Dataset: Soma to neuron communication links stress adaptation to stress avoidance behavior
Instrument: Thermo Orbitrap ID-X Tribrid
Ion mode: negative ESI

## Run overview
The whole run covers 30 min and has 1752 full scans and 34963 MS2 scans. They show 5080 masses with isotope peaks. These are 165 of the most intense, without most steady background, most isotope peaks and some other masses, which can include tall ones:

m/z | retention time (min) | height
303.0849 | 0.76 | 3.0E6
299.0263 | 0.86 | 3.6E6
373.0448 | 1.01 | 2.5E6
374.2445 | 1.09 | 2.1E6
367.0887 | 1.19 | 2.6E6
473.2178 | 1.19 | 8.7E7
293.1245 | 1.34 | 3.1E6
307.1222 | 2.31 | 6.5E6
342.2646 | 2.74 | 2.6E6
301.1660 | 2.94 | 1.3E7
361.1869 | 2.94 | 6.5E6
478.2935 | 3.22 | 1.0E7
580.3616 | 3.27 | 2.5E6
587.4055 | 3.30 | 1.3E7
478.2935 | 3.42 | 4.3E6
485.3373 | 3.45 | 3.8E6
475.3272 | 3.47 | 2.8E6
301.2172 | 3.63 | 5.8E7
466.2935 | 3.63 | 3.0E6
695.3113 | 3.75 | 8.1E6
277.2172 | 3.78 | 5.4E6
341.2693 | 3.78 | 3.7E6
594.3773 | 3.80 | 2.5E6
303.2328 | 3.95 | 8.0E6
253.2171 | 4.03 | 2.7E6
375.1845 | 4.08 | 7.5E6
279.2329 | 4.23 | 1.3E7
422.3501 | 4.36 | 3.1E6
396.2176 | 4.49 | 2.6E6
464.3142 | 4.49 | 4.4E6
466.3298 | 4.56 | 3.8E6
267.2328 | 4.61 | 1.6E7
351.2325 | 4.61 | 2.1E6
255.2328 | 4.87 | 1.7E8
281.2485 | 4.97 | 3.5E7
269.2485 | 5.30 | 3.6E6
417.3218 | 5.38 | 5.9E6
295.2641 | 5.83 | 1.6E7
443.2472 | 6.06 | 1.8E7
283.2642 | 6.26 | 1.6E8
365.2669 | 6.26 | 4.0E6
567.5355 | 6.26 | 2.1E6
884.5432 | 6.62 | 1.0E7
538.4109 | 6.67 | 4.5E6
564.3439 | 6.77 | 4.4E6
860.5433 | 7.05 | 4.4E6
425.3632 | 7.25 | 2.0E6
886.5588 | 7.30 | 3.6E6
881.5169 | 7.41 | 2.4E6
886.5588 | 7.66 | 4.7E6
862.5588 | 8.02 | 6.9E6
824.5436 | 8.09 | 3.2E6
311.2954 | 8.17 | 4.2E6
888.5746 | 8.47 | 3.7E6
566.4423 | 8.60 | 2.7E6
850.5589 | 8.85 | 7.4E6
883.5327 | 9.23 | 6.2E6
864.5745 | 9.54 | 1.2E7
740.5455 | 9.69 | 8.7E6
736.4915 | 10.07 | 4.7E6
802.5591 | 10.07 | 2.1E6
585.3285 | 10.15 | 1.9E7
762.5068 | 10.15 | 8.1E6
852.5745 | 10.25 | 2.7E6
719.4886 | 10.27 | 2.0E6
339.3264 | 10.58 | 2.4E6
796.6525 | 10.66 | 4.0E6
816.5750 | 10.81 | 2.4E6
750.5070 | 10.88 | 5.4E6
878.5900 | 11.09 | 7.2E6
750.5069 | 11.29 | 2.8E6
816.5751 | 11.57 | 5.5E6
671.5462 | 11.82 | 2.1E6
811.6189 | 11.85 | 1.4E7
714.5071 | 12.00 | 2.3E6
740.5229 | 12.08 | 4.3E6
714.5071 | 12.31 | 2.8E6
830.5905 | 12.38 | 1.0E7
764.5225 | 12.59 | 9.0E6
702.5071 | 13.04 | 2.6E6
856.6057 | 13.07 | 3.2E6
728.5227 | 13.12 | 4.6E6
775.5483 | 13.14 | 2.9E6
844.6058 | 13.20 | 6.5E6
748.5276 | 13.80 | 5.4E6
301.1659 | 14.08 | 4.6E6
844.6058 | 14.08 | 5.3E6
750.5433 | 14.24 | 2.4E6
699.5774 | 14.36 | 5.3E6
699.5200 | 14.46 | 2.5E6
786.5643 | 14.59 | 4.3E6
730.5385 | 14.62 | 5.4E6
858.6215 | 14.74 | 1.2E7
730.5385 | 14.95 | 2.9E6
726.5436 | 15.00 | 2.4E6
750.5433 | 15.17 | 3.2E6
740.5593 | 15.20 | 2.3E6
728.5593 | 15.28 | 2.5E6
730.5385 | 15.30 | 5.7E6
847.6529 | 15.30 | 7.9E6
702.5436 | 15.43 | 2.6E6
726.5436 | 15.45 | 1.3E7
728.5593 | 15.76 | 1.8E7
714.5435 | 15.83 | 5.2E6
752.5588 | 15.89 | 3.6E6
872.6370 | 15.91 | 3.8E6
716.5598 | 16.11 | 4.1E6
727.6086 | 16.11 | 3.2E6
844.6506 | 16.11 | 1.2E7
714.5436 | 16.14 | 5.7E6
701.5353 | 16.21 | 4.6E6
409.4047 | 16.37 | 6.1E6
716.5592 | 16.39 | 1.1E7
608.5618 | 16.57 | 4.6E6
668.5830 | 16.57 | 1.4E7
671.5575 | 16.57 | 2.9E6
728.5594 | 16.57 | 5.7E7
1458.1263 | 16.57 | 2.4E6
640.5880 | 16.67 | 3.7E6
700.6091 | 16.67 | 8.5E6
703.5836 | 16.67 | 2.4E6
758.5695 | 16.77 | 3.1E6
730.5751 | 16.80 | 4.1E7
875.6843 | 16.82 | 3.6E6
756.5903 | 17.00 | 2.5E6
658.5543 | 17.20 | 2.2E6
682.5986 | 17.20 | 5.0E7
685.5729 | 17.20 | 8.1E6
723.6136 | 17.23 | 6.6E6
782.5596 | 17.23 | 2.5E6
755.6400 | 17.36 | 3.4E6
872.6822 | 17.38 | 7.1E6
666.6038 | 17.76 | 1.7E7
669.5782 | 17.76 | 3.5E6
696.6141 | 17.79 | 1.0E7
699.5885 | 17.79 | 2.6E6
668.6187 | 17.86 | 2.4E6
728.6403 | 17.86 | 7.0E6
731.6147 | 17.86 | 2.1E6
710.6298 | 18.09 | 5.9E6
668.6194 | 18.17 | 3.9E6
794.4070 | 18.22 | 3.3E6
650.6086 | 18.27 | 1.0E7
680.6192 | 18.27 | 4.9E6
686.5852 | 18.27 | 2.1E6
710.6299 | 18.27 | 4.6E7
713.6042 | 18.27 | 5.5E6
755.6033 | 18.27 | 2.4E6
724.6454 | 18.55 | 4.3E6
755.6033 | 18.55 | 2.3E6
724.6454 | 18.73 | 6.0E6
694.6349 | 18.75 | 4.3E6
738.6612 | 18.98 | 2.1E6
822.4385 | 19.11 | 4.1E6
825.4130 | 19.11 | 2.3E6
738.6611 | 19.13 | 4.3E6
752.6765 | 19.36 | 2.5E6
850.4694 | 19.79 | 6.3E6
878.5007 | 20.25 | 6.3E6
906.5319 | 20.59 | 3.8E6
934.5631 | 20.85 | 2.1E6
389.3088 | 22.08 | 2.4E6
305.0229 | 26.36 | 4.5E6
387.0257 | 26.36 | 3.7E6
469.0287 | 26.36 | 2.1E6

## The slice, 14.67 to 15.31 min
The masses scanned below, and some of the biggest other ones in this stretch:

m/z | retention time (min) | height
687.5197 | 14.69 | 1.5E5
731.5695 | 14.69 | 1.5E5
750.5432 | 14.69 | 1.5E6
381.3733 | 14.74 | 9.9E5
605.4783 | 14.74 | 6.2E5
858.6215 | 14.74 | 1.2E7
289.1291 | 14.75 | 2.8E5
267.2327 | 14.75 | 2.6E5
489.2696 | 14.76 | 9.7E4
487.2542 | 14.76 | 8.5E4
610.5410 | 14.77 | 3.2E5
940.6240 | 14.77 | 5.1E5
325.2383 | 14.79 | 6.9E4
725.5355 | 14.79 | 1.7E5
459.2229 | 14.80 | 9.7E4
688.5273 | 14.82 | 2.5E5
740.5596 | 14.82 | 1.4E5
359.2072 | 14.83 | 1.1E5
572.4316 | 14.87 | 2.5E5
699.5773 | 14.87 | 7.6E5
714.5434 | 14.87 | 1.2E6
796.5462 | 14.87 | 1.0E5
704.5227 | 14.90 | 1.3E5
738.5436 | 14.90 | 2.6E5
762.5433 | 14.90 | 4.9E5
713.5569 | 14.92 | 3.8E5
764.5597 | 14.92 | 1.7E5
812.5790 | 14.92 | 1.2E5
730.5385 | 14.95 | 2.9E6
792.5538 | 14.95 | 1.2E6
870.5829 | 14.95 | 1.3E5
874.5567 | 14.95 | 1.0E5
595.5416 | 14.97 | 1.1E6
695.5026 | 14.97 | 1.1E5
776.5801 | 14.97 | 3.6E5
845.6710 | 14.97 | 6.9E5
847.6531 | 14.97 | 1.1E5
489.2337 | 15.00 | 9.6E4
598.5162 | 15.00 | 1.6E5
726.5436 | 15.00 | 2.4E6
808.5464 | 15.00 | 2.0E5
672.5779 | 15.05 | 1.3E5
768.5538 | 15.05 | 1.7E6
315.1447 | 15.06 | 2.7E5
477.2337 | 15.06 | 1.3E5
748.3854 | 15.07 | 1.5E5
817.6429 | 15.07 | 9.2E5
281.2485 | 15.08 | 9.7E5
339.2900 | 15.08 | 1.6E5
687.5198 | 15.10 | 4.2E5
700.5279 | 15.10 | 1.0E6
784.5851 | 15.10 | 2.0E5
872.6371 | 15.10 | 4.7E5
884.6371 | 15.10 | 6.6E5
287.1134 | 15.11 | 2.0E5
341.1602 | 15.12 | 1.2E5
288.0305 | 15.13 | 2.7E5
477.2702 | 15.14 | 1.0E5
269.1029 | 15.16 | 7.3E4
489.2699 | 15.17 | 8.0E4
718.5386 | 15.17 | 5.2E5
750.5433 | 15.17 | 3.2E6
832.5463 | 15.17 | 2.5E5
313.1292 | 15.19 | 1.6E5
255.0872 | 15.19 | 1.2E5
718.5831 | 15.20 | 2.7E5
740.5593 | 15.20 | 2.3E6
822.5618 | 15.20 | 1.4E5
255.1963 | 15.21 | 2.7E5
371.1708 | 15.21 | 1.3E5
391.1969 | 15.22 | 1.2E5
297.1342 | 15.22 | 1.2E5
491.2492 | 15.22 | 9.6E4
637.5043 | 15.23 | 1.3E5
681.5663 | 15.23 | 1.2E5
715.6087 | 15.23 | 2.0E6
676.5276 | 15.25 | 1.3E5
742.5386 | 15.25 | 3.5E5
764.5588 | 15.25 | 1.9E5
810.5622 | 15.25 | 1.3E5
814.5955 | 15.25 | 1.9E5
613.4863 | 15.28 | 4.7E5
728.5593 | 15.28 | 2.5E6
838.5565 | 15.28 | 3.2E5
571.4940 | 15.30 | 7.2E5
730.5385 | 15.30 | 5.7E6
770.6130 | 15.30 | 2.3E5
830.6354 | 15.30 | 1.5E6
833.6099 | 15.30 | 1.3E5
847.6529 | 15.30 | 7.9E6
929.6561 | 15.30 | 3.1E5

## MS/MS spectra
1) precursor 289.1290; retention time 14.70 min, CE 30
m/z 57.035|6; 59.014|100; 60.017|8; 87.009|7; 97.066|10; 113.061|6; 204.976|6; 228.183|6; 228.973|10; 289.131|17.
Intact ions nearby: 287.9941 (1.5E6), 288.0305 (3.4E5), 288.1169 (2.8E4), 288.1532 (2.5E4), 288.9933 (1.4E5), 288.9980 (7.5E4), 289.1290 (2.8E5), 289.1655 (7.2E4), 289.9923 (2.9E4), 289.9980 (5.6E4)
Best ion formula, uncertain: C13H21O7-. Confidence 0.80. The spectrum may be mixed.
Peak formulas, by exact mass: 57.035 C3H5O-; 59.014 C2H3O2-; 87.009 C3H3O3-; 97.066 C6H9O-; 113.061 C6H9O2-; 289.131 C13H21O7- precursor

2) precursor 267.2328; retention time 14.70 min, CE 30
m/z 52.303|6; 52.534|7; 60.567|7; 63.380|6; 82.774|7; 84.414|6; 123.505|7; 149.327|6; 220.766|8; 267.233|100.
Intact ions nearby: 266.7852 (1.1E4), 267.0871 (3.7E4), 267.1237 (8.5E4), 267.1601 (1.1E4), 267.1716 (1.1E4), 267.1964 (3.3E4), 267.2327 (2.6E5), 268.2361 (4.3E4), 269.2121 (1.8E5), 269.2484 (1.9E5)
Composition C17H31O2-; not identified further. A better scan would help confirm this.

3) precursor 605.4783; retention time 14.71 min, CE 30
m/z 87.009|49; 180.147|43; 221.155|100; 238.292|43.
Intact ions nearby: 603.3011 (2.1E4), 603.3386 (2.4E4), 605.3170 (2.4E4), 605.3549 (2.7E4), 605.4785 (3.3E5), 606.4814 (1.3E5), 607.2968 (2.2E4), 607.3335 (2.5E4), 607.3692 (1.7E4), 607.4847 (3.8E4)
Best ion formula, uncertain: C37H65O6-. Confidence 0.82.
Peak formulas, by exact mass: 87.009 C3H3O3-; 221.155 C14H21O2-

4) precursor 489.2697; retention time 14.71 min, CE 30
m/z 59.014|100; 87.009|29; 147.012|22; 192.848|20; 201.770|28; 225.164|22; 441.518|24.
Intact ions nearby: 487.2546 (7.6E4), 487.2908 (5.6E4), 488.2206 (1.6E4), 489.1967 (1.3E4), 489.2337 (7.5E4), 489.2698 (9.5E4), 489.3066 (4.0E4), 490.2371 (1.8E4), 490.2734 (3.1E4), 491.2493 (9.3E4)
Best ion formula, uncertain: C24H41O10-. A better scan would help confirm this. Confidence 0.84. The spectrum may be mixed.
Peak formulas, by exact mass: 59.014 C2H3O2-; 87.009 C3H3O3-; 225.164 C17H21-

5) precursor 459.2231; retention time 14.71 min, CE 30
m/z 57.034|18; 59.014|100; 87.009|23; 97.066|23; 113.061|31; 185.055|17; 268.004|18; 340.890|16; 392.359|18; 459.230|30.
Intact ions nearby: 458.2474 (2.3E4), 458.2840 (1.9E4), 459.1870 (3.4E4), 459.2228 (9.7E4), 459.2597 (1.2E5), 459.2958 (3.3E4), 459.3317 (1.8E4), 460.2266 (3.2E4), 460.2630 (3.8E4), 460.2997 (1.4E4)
Best ion formula, uncertain: C22H35O10-. Another ion of the same compound would help confirm this. Confidence 0.80. The spectrum may be mixed.
Peak formulas, by exact mass: 57.034 C3H5O-; 59.014 C2H3O2-; 87.009 C3H3O3-; 97.066 C6H9O-; 113.061 C6H9O2-

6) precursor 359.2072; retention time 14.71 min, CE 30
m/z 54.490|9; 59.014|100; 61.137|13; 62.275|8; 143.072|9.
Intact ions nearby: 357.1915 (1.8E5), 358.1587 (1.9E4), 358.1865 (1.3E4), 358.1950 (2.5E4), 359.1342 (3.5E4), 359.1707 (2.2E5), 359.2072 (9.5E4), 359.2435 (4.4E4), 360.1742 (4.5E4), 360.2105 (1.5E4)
Composition C18H31O7-; not identified further. A better scan would help confirm this. Confidence 0.96. The spectrum may be mixed.
Peak formulas, by exact mass: 59.014 C2H3O2-; 143.072 C7H11O3-

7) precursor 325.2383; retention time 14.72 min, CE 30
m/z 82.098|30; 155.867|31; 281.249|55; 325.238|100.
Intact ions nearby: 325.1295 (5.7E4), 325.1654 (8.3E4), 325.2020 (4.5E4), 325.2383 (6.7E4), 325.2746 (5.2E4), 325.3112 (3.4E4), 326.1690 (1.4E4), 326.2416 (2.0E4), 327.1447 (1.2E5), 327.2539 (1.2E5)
Best ion formula, uncertain: C19H33O4-. A better scan would help confirm this. The spectrum may be mixed.

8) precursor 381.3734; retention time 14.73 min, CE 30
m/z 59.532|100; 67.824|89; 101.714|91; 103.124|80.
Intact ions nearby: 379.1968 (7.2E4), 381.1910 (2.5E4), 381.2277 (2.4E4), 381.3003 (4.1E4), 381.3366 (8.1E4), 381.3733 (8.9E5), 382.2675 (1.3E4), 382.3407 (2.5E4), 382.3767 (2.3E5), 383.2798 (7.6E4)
Best ion formula, uncertain: C25H49O2-. A better scan would help confirm this. Some main peaks are unassigned, so the spectrum may be mixed.

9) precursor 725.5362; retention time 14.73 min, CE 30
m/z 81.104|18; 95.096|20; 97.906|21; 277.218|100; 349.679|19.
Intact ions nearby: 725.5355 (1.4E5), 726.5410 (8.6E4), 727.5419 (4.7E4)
Formula candidates: C45H73O7- 0.10.

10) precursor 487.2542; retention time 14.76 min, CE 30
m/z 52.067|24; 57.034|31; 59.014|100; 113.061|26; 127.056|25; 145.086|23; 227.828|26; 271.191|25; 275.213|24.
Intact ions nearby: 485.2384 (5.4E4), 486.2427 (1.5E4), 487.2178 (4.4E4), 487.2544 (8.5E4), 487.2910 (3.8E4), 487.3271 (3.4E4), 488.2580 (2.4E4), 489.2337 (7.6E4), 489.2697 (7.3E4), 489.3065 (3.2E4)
Unassigned. The spectrum may be mixed.

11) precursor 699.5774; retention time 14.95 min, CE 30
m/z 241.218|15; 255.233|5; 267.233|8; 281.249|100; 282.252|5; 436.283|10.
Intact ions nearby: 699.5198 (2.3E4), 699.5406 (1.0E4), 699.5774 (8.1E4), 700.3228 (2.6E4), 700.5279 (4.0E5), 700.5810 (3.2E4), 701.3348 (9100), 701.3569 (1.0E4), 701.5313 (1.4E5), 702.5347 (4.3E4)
Formula only (level 4): ion C41H79O8-; adduct uncertain.
Peak formulas, by exact mass: 241.218 C15H29O2-; 255.233 C16H31O2-; 267.233 C17H31O2-; 281.249 C18H33O2-

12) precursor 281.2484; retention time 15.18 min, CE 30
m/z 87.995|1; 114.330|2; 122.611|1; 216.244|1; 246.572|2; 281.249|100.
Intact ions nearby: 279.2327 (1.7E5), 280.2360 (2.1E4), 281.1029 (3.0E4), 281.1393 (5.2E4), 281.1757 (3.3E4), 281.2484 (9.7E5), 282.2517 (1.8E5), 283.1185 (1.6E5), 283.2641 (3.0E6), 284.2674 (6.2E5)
Composition C18H33O2-; not identified further. Possibly formed in the source.

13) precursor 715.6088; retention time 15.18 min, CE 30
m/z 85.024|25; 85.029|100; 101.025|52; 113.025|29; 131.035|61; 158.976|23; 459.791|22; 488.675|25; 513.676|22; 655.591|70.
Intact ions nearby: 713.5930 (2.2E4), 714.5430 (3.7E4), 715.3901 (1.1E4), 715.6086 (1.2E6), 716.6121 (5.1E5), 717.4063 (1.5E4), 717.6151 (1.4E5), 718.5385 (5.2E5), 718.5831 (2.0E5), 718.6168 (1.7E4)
Best ion formula, uncertain: C42H83O8-. A better scan would help confirm this.

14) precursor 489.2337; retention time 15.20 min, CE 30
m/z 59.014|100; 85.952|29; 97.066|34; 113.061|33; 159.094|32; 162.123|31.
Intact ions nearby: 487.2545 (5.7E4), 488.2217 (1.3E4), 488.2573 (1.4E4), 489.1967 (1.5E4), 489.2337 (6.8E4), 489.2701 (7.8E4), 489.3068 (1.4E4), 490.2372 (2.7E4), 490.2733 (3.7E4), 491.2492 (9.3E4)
Best ion formula, uncertain: C23H37O11-. Another ion of the same compound would help confirm this. Confidence 0.61. The spectrum may be mixed.
Peak formulas, by exact mass: 59.014 C2H3O2-; 97.066 C6H9O-; 113.061 C6H9O2-

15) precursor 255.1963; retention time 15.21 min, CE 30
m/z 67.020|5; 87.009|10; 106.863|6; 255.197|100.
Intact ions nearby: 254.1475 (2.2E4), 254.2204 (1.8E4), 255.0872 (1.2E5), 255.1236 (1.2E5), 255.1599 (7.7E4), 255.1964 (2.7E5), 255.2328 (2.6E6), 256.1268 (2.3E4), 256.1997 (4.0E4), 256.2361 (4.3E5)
Composition C15H27O3-; not identified further. The spectrum may be mixed.

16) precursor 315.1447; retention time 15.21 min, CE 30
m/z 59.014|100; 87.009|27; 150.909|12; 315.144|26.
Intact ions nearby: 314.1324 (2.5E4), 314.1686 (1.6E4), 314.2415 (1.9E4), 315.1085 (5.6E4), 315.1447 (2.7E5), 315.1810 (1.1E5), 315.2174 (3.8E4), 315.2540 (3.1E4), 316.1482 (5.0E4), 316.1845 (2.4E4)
Composition C15H23O7-; not identified further. A better scan would help confirm this. Confidence 0.93.
Peak formulas, by exact mass: 59.014 C2H3O2-; 87.009 C3H3O3-; 315.144 C15H23O7- precursor

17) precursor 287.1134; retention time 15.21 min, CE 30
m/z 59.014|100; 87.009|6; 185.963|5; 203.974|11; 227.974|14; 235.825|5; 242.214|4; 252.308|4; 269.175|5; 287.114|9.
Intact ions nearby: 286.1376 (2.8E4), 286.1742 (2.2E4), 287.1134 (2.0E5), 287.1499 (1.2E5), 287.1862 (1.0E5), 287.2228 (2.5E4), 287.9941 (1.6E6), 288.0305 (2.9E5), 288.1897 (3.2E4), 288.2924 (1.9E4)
Best ion formula, uncertain: C13H19O7-. Another ion of the same compound would help confirm this. Confidence 0.69. The spectrum may be mixed.
Peak formulas, by exact mass: 59.014 C2H3O2-; 87.009 C3H3O3-; 287.114 C13H19O7- precursor

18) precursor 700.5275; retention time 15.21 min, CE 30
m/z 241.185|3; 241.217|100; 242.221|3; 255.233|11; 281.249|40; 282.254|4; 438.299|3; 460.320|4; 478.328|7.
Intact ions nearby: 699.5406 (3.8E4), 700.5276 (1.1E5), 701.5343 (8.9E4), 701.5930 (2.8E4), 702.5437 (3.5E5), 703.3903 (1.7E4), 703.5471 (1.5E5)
Likely formula C39H76NO7P ([M-H]-, ion C39H75NO7P-). Confidence 0.96. Class: Glycerophospholipids.
Peak formulas, by exact mass: 241.217 C15H29O2-; 255.233 C16H31O2-; 281.249 C18H33O2-; 460.320 C24H47NO5P-

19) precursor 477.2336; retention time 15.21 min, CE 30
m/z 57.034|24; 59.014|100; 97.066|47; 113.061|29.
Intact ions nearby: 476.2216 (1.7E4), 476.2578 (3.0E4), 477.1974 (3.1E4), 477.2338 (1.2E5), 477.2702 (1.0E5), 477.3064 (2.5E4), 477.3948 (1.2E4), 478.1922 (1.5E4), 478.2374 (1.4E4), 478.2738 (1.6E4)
Best ion formula, uncertain: C22H37O11-. Confidence 0.68. The spectrum may be mixed.
Peak formulas, by exact mass: 57.034 C3H5O-; 59.014 C2H3O2-; 97.066 C6H9O-; 113.061 C6H9O2-

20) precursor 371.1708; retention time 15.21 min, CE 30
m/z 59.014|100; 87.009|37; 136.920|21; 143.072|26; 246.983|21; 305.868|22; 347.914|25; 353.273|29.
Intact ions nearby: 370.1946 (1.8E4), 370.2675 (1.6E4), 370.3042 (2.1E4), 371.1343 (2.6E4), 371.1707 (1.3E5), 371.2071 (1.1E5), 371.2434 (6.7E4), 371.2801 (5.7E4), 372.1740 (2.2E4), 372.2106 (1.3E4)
Composition C18H27O8-; not identified further. A better scan would help confirm this. Confidence 0.93. The spectrum may be mixed.
Peak formulas, by exact mass: 59.014 C2H3O2-; 87.009 C3H3O3-; 143.072 C7H11O3-

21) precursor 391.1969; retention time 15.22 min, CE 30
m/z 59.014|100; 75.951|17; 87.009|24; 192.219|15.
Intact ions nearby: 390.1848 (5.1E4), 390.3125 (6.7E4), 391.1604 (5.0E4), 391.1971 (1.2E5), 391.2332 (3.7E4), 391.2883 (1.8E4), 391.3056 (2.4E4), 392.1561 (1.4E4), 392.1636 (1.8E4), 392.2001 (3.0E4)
Best ion formula, uncertain: C18H31O9-. Confidence 0.81. The spectrum may be mixed.
Peak formulas, by exact mass: 59.014 C2H3O2-; 87.009 C3H3O3-

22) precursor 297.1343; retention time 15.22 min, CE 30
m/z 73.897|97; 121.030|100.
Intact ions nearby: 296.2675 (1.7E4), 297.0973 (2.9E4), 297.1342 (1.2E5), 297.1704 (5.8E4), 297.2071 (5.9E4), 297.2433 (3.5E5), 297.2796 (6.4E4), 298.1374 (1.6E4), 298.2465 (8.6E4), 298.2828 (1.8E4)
Best ion formula, uncertain: C15H21O6-. A better scan would help confirm this. Confidence 0.83. The spectrum may be mixed.
Peak formulas, by exact mass: 121.030 C7H5O2-

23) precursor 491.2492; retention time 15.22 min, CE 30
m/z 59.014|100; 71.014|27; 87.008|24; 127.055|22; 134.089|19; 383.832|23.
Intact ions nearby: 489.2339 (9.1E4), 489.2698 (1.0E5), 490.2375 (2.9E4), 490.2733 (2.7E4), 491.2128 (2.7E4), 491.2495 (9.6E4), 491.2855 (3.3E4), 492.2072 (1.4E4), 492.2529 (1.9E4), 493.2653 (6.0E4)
Best ion formula, uncertain: C23H39O11-. Confidence 0.59.
Peak formulas, by exact mass: 59.014 C2H3O2-; 71.014 C3H3O2-; 87.008 C3H3O3-; 127.055 C10H7-

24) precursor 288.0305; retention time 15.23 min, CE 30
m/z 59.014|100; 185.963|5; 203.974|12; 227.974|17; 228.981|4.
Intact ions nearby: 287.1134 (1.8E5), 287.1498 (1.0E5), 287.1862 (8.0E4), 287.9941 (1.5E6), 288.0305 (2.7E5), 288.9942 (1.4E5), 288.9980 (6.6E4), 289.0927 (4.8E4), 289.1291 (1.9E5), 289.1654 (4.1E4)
Formula candidates: C11H12Cl2N3O2- 0.45. The spectrum may be mixed.

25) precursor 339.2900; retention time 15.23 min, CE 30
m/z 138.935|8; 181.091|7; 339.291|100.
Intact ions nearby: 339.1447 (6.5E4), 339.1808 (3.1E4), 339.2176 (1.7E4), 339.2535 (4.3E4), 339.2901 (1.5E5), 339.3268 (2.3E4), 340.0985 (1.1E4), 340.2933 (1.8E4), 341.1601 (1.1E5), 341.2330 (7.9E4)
Composition C21H39O3-; not identified further. A better scan would help confirm this. The spectrum may be mixed.

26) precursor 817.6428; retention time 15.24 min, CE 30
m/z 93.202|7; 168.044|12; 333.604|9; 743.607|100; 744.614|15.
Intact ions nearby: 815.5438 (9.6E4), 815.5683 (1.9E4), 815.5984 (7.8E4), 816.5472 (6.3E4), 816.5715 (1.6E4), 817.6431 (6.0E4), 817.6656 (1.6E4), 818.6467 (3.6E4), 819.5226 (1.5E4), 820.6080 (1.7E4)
[M+CH3COO]- of SM 38:1;O2, C43H87N2O6P. Confidence 0.98.
Peak formulas, by exact mass: 168.044 C4H11NO4P-; 743.607 C42H84N2O6P- (C3H6O2 lost)

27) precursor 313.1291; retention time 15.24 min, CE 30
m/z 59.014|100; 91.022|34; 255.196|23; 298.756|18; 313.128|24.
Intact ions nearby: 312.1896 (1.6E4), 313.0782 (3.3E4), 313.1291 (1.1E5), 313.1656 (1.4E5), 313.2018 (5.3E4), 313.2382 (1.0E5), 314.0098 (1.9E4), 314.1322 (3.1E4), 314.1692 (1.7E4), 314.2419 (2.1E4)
Best ion formula, uncertain: C15H21O7-. A better scan would help confirm this. Confidence 0.71. The spectrum may be mixed.
Peak formulas, by exact mass: 59.014 C2H3O2-; 313.128 C15H21O7- precursor

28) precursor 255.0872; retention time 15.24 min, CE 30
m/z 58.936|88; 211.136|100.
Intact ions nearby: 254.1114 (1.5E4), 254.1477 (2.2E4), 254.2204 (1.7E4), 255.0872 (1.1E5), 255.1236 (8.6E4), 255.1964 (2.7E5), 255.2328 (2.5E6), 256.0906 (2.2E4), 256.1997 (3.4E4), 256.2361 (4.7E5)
Composition C12H15O6-; not identified further. A better scan would help confirm this. The spectrum may be mixed.

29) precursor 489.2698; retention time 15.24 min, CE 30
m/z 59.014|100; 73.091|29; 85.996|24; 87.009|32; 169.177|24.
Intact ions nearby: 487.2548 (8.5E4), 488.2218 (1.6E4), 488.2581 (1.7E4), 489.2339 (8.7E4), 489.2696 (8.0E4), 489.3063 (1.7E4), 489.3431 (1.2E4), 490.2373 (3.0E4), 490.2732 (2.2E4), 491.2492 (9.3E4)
Best ion formula, uncertain: C24H41O10-. Another ion of the same compound would help confirm this. Confidence 0.78. The spectrum may be mixed.
Peak formulas, by exact mass: 59.014 C2H3O2-; 87.009 C3H3O3-

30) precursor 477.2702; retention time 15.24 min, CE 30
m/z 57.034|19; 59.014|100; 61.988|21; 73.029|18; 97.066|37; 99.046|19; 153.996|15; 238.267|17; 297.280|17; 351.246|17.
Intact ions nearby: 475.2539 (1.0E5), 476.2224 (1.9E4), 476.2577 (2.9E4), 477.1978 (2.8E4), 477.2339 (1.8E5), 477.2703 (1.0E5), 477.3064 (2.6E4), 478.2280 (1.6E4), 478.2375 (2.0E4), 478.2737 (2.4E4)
Best ion formula, uncertain: C23H41O10-. A better scan would help confirm this. Confidence 0.83. The spectrum may be mixed.
Peak formulas, by exact mass: 57.034 C3H5O-; 59.014 C2H3O2-; 73.029 C3H5O2-; 97.066 C6H9O-; 99.046 C5H7O2-; 297.280 C19H37O2-

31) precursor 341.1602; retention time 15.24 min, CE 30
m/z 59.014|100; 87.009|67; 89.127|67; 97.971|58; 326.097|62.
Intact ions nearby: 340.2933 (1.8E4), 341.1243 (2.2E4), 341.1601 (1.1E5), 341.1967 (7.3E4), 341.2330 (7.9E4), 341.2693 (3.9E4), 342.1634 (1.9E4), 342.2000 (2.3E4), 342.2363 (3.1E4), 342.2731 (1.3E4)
Best ion formula, uncertain: C17H25O7-. The spectrum may be mixed.

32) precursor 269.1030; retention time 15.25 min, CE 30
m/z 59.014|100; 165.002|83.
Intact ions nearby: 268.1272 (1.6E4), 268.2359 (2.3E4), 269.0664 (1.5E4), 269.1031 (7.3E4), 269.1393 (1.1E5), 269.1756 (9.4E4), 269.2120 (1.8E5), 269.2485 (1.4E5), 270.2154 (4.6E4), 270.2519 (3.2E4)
Best ion formula, uncertain: C13H17O6-. A better scan would help confirm this. Confidence 0.71. The spectrum may be mixed.
Peak formulas, by exact mass: 59.014 C2H3O2-

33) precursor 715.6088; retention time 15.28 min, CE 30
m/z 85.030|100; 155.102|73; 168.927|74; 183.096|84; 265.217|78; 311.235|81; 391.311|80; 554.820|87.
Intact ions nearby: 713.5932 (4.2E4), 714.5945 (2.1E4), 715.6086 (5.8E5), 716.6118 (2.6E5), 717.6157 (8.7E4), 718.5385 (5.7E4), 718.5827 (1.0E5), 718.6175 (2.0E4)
Best ion formula, uncertain: C42H83O8-. A better scan would help confirm this.

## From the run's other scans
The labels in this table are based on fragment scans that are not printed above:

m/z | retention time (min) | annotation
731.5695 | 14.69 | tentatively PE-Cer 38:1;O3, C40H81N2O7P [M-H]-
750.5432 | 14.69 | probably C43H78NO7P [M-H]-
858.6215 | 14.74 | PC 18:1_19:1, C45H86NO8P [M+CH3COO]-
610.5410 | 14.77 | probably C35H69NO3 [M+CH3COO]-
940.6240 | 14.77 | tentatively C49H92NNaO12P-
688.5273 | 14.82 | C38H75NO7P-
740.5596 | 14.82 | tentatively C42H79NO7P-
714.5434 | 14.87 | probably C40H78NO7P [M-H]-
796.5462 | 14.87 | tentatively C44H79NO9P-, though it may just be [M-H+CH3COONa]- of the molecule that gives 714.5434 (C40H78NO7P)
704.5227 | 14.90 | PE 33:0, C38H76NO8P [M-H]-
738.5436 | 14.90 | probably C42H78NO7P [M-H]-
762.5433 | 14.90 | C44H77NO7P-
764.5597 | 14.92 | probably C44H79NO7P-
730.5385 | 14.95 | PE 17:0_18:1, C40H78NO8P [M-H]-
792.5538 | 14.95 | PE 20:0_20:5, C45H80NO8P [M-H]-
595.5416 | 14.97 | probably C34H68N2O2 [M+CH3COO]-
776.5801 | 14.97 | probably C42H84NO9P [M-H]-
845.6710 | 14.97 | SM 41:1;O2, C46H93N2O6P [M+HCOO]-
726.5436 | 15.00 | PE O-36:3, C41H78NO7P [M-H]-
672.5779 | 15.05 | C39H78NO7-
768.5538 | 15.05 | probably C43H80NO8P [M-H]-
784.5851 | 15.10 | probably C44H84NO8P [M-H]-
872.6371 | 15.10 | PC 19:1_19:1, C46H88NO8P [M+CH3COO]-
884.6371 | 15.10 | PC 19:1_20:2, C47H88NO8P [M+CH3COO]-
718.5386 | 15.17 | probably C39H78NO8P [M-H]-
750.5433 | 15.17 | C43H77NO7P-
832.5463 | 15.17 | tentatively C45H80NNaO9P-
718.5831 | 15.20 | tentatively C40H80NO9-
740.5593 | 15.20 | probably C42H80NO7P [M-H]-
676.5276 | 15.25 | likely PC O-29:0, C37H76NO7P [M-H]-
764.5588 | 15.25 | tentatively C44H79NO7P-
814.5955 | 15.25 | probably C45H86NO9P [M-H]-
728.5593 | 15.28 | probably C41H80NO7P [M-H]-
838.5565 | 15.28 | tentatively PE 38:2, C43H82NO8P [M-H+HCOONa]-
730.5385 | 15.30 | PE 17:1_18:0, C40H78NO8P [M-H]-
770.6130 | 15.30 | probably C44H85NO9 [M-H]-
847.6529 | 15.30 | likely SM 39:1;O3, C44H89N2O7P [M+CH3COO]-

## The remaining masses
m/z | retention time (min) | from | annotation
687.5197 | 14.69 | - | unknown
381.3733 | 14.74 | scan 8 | tentatively C25H49O2- (the spectrum may be mixed)
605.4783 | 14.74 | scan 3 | tentatively C37H65O6-
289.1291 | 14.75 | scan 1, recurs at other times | tentatively C13H21O7- (the spectrum may be mixed) (perhaps background, or a peak's tail)
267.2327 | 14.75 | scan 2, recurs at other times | probably C17H31O2- (perhaps background, or a peak's tail)
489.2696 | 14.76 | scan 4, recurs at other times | tentatively C24H41O10- (the spectrum may be mixed) (perhaps background, or a peak's tail)
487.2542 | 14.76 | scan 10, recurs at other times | unknown (perhaps background, or a peak's tail)
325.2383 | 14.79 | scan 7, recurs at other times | tentatively C19H33O4- (the spectrum may be mixed) (perhaps background, or a peak's tail)
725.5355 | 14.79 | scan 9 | unknown
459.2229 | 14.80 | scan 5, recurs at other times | tentatively C22H35O10- (the spectrum may be mixed) (perhaps background, or a peak's tail)
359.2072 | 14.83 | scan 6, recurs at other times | probably C18H31O7- (the spectrum may be mixed) (perhaps background, or a peak's tail)
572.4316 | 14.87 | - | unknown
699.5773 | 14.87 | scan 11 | C41H79O8-
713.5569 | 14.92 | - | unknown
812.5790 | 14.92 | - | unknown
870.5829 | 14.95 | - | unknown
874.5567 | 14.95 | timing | probably [M-H+CH3COONa]- of the molecule that gives 792.5538 (PE 20:0_20:5)
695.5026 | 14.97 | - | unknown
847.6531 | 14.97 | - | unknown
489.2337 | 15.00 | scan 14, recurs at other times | tentatively C23H37O11- (the spectrum may be mixed) (perhaps background, or a peak's tail)
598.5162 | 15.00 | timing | probably [M+NO3]- of the molecule that gives 595.5416 (C34H68N2O2)
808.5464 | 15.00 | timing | probably [M-H+CH3COONa]- of the molecule that gives 726.5436 (PE O-36:3)
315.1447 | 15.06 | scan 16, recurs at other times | probably C15H23O7- (perhaps background, or a peak's tail)
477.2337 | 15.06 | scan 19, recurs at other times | tentatively C22H37O11- (the spectrum may be mixed) (perhaps background, or a peak's tail)
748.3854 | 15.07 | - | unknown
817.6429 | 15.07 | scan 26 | SM 38:1;O2, C43H87N2O6P [M+CH3COO]-
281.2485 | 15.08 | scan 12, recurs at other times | probably C18H33O2- (perhaps background, or a peak's tail)
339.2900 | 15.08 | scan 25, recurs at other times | probably C21H39O3- (the spectrum may be mixed) (perhaps background, or a peak's tail)
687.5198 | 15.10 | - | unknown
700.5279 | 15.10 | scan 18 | probably C39H76NO7P [M-H]-
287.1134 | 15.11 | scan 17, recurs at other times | tentatively C13H19O7- (the spectrum may be mixed) (perhaps background, or a peak's tail)
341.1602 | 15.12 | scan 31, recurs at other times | tentatively C17H25O7- (the spectrum may be mixed) (perhaps background, or a peak's tail)
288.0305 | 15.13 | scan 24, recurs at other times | unknown (perhaps background, or a peak's tail)
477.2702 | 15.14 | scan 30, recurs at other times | tentatively C23H41O10- (the spectrum may be mixed) (perhaps background, or a peak's tail)
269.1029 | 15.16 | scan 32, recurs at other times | tentatively C13H17O6- (the spectrum may be mixed) (perhaps background, or a peak's tail)
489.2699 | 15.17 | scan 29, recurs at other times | tentatively C24H41O10- (the spectrum may be mixed) (perhaps background, or a peak's tail)
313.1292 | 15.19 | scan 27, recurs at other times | tentatively C15H21O7- (the spectrum may be mixed) (perhaps background, or a peak's tail)
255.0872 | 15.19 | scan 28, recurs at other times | probably C12H15O6- (the spectrum may be mixed) (perhaps background, or a peak's tail)
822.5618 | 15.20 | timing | probably [M-H+CH3COONa]- of the molecule that gives 740.5593 (C42H80NO7P)
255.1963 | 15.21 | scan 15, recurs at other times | probably C15H27O3- (the spectrum may be mixed) (perhaps background, or a peak's tail)
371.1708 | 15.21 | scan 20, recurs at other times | probably C18H27O8- (the spectrum may be mixed) (perhaps background, or a peak's tail)
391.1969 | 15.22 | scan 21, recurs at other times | tentatively C18H31O9- (the spectrum may be mixed) (perhaps background, or a peak's tail)
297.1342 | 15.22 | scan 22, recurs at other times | tentatively C15H21O6- (the spectrum may be mixed) (perhaps background, or a peak's tail)
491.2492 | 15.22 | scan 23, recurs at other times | tentatively C23H39O11- (perhaps background, or a peak's tail)
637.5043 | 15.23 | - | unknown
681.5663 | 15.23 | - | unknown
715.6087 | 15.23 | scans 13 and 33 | tentatively C42H83O8-
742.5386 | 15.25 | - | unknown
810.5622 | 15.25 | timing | probably [M-H+CH3COONa]- of the molecule that gives 728.5593 (C41H80NO7P)
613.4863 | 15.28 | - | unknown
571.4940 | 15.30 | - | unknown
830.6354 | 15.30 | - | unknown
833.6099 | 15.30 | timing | probably [M+NO3]- of the molecule that gives 770.6130 (C44H85NO9)
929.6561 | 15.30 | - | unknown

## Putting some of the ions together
- At 14.95 min, 2 masses probably come from one molecule, PE 20:0_20:5 (C45H80NO8P): 792.5538 [M-H]- and 874.5567 [M-H+CH3COONa]-.
- At 14.97 min, 2 masses probably come from one molecule, C34H68N2O2: 595.5416 [M+CH3COO]- and 598.5162 [M+NO3]-.
- At 15.00 min, 2 masses probably come from one molecule, PE O-36:3 (C41H78NO7P): 726.5436 [M-H]- and 808.5464 [M-H+CH3COONa]-.
- At 15.20 min, 2 masses probably come from one molecule, C42H80NO7P: 740.5593 [M-H]- and 822.5618 [M-H+CH3COONa]-.
- At 15.28 min, 2 masses probably come from one molecule, C41H80NO7P: 728.5593 [M-H]- and 810.5622 [M-H+CH3COONa]-.
- At 15.30 min, 2 masses probably come from one molecule, C44H85NO9: 770.6130 [M-H]- and 833.6099 [M+NO3]-.